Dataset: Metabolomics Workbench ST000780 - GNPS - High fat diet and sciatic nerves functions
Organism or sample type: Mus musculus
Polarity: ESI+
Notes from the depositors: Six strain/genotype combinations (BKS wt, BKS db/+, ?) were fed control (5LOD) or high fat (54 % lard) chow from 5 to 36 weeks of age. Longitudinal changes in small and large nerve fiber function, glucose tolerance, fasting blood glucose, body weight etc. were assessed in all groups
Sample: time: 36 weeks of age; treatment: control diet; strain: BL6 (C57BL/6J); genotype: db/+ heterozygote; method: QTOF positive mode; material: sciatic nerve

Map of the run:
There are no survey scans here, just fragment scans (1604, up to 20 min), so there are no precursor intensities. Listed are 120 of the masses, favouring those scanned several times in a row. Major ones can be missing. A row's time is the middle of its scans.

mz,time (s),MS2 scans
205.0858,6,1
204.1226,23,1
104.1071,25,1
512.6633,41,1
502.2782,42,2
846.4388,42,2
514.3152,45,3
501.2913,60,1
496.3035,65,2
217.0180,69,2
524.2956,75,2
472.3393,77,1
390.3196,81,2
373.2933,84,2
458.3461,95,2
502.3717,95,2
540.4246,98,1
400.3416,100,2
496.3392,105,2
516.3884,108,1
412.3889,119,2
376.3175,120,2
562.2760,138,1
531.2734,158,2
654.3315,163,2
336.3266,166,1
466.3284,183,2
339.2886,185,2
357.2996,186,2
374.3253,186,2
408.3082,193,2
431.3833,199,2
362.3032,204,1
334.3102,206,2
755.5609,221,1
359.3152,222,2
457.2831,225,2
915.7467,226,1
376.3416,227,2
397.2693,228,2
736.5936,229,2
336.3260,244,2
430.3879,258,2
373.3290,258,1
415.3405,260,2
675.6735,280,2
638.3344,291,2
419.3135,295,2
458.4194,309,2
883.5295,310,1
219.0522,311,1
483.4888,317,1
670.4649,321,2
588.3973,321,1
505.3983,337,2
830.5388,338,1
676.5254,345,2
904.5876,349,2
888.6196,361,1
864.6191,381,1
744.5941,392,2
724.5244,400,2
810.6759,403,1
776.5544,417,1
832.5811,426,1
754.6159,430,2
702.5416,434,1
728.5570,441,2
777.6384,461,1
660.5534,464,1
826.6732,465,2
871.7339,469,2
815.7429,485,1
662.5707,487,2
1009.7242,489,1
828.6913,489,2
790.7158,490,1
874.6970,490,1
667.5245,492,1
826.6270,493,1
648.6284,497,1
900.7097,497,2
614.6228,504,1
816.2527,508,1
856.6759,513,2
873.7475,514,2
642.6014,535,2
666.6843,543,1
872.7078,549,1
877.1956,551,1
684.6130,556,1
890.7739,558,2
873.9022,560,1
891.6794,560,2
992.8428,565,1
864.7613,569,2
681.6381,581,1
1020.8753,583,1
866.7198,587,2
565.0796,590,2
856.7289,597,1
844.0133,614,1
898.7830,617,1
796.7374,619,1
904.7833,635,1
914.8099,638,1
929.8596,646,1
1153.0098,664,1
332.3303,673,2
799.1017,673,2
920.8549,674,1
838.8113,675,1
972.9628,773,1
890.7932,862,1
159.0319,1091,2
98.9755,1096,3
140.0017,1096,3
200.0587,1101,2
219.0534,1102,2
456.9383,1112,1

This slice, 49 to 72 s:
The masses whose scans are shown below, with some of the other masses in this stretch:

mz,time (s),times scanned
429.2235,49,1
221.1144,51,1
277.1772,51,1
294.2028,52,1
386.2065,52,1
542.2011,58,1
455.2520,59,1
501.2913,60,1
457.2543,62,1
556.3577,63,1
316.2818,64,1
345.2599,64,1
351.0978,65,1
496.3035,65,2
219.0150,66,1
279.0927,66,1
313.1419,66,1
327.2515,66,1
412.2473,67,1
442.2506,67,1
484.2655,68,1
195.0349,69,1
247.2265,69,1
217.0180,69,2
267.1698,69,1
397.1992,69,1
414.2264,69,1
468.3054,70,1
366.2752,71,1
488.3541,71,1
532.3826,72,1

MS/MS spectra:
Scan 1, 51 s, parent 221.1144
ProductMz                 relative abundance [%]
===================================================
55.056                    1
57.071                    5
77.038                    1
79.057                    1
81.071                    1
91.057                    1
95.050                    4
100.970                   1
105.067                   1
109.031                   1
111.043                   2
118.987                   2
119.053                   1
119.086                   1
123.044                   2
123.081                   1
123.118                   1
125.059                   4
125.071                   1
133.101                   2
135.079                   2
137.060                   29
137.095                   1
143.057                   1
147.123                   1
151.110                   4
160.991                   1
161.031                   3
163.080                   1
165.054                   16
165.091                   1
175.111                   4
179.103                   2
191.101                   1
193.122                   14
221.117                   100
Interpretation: Peaks explained: 193.122 C12H17O2+, 165.054 C9H9O3+, 137.060 C8H9O2+. Composition C13H17O3+; not identified further.

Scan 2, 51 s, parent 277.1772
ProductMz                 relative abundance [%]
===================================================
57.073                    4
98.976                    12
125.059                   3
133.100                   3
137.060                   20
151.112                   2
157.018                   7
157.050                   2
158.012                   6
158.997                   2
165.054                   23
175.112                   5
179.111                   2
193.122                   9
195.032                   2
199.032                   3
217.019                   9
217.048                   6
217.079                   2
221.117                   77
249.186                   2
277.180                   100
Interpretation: Fragment formulas: 221.117 C13H17O3+, 193.122 C12H17O2+, 175.112 C12H15O+, 165.054 C9H9O3+, 137.060 C8H9O2+. Tentative composition C17H25O3+.

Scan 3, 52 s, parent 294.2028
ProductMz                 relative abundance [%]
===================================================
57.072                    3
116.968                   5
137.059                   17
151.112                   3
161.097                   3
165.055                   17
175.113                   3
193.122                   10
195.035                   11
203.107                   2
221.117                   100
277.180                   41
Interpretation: Peaks explained: 277.180 C17H25O3+, 221.117 C13H17O3+. Likely formula C17H24O3 ([M+NH4]+, ion C17H28NO3+).

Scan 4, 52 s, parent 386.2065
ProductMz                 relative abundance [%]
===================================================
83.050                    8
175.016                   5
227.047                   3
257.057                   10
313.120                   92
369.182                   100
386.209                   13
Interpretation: Fragments: 369.182 C19H30O5P+, 313.120 C15H22O5P+. Tentative composition C19H33NO5P+.

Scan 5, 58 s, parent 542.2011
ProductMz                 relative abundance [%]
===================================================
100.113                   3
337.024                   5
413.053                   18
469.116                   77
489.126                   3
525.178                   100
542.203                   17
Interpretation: Tentative formulas, best first: C28H32NO10+, score 0.41; C26H32ClF3N3O4+, score 0.17; C32H29N3NaO4+, score 0.13. Mass differences fit NH3 to 525.178.

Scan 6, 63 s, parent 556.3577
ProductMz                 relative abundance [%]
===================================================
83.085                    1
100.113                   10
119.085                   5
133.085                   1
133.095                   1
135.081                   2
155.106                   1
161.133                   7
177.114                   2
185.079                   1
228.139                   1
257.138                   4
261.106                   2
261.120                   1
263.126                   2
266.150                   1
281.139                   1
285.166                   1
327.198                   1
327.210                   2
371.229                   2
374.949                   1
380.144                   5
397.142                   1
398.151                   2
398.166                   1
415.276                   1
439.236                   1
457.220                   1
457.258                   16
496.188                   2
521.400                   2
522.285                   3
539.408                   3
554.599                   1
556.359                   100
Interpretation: Low-mass fragments fit 161.133 C12H17+, 135.081 C9H11O+, 100.113 C6H14N+, 83.085 C6H11+.

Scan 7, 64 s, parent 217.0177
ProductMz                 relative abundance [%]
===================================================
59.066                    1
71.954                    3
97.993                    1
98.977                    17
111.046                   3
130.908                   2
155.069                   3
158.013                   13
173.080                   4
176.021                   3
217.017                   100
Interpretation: Probably not a sample metabolite as such: iron adduct ion, FeC10H11NO+.

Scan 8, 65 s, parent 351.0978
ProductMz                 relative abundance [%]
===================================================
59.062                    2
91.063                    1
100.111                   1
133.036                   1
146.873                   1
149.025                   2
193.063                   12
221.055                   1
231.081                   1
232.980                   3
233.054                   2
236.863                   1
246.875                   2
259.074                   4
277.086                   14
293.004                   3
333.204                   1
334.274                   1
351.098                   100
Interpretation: Composition C19H20KO4+; not identified further. Another ion of the same compound would help confirm this.

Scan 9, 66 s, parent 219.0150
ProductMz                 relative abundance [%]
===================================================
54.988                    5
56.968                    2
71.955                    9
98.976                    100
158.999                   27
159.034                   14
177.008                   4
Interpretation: Probably not a sample metabolite as such: calcium adduct ion, CaC4H9N3O5+.

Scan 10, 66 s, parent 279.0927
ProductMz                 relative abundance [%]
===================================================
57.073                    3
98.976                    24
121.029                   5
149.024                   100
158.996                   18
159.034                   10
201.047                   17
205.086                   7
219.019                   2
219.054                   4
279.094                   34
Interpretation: Composition C18H16OP+; not identified further. Much of the strong signal is not assigned to this ion.

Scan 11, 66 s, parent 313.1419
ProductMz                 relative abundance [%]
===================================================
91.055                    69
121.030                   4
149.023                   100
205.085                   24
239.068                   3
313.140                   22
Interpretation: Assigned product ions: 205.085 C12H13O3+, 149.023 C8H5O3+, 121.030 C7H5O2+, 91.055 C7H7+. Likely Benzyl butyl phthalate, CCCCOC(=O)c1ccccc1C(=O)OCc1ccccc1 or a close isomer (C19H20O4, [M+H]+). Class: Benzene and substituted derivatives.
Candidates for C19H20O4 [M+H]+, with the chance of each: Benzyl butyl phthalate, CCCCOC(=O)c1ccccc1C(=O)OCc1ccccc1, p=0.45 | none of these, p=0.55

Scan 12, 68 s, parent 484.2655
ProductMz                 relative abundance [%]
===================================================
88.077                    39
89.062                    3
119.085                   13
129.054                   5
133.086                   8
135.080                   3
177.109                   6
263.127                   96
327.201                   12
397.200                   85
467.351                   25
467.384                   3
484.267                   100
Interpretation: Tentative formulas, best first: C21H43NO9P+, score 0.45. Low-mass fragments fit 119.085 C9H11+, 88.077 C4H10NO+.

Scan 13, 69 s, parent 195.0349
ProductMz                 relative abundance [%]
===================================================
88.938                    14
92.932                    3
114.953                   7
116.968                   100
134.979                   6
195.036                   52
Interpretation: Likely inorganic or metal-containing ion.

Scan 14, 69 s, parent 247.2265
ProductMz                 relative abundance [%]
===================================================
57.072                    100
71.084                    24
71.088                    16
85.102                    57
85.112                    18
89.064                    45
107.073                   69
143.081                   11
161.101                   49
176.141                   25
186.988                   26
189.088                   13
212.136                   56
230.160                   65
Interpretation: Low-mass fragments fit 85.102 C6H13+.

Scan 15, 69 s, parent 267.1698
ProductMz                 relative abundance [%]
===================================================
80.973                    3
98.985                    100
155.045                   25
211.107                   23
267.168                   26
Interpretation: C12H27O4P, seen as [M+H]+; assigned to Tributyl phosphate, CCCCOP(=O)(OCCCC)OCCCC.
Candidates for C12H27O4P [M+H]+, with the chance of each: Tributyl phosphate, CCCCOP(=O)(OCCCC)OCCCC, p=0.92 | none of these, p=0.08

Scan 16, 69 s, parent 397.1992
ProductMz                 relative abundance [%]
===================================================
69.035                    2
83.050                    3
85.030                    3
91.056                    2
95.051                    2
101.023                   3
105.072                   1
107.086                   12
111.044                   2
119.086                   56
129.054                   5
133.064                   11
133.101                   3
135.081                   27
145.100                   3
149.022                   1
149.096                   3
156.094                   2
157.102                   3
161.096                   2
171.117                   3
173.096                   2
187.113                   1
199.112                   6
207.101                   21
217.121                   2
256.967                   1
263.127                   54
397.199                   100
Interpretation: Assigned ions: 263.127 C15H19O4+, 119.086 C9H11+. Tentative composition C24H29O5+.
Candidates for C24H30O6 [M+H-H2O]+, with the chance of each: Dimethyldibenzylidene sorbitol, Cc1ccc(C2OC3COC(c4ccc(C)c(C)c4)OC3C(C(O)CO)O2)cc1C, p=0.10 | Cc1cc(C)cc(C2OC3COC(c4cc(C)cc(C)c4)OC3C(C(O)CO)O2)c1, p=0.03 | none of these, p=0.87

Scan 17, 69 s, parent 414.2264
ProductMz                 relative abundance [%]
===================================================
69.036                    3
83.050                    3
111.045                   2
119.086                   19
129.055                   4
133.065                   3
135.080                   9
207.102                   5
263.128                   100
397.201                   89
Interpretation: Likely formula C24H28O5 ([M+NH4]+, ion C24H32NO5+).

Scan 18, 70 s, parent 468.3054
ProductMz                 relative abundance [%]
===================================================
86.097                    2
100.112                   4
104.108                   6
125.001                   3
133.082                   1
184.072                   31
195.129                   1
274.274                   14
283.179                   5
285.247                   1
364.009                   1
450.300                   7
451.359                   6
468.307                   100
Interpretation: Peaks explained: 450.300 C22H45NO6P+, 274.274 C16H36NO2+, 104.108 C5H14NO+, 100.112 C6H14N+. [M+H]+ of LPC 14:0, C22H46NO7P (rule-based lipid annotation).

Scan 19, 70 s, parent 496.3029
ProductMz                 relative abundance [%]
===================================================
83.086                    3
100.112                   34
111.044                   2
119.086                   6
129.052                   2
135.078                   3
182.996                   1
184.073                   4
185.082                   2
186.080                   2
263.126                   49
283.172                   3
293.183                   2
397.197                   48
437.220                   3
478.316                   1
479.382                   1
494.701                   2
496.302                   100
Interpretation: Low-mass fragments fit 119.086 C9H11+, 100.112 C6H14N+, 83.086 C6H11+.

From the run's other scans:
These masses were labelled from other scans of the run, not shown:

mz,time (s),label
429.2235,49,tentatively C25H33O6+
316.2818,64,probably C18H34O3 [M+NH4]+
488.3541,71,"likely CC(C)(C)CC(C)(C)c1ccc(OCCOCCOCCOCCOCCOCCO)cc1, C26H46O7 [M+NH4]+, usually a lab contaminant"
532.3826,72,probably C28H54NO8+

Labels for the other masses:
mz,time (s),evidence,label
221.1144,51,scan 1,C13H17O3+
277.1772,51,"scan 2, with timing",probably [M+H]+ of the molecule that gives 294.2028 (C17H24O3)
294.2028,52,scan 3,probably C17H24O3 [M+NH4]+
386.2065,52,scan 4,tentatively C19H33NO5P+
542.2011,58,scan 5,unassigned
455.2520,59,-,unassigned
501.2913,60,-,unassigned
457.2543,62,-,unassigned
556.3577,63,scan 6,unassigned
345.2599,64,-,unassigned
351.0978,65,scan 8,probably C19H20KO4+
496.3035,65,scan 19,unassigned
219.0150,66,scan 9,probably a calcium adduct ion
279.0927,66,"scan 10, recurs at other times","probably C18H16OP+ (the spectrum may be mixed) (perhaps background, or a peak's tail)"
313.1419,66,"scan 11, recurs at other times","likely Benzyl butyl phthalate or an isomer, C19H20O4 [M+H]+, usually a lab contaminant (perhaps background, or a peak's tail)"
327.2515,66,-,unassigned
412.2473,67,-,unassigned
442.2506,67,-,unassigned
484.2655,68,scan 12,unassigned
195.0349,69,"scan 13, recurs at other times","probably an inorganic or metal-containing ion (perhaps background, or a peak's tail)"
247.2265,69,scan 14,unassigned
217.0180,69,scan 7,probably an iron adduct ion
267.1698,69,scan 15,"Tributyl phosphate, C12H27O4P [M+H]+, usually a lab contaminant"
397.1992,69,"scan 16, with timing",probably [M+H]+ of the molecule that gives 414.2264 (C24H28O5)
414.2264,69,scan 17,probably C24H28O5 [M+NH4]+
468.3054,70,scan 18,"LPC 14:0, C22H46NO7P [M+H]+"
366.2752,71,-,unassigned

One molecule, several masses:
- At 52 s, 2 masses probably come from one molecule, C17H24O3: 294.2028 [M+NH4]+ and 277.1772 [M+H]+.
- At 69 s, 2 masses probably come from one molecule, C24H28O5: 414.2264 [M+NH4]+ and 397.1992 [M+H]+.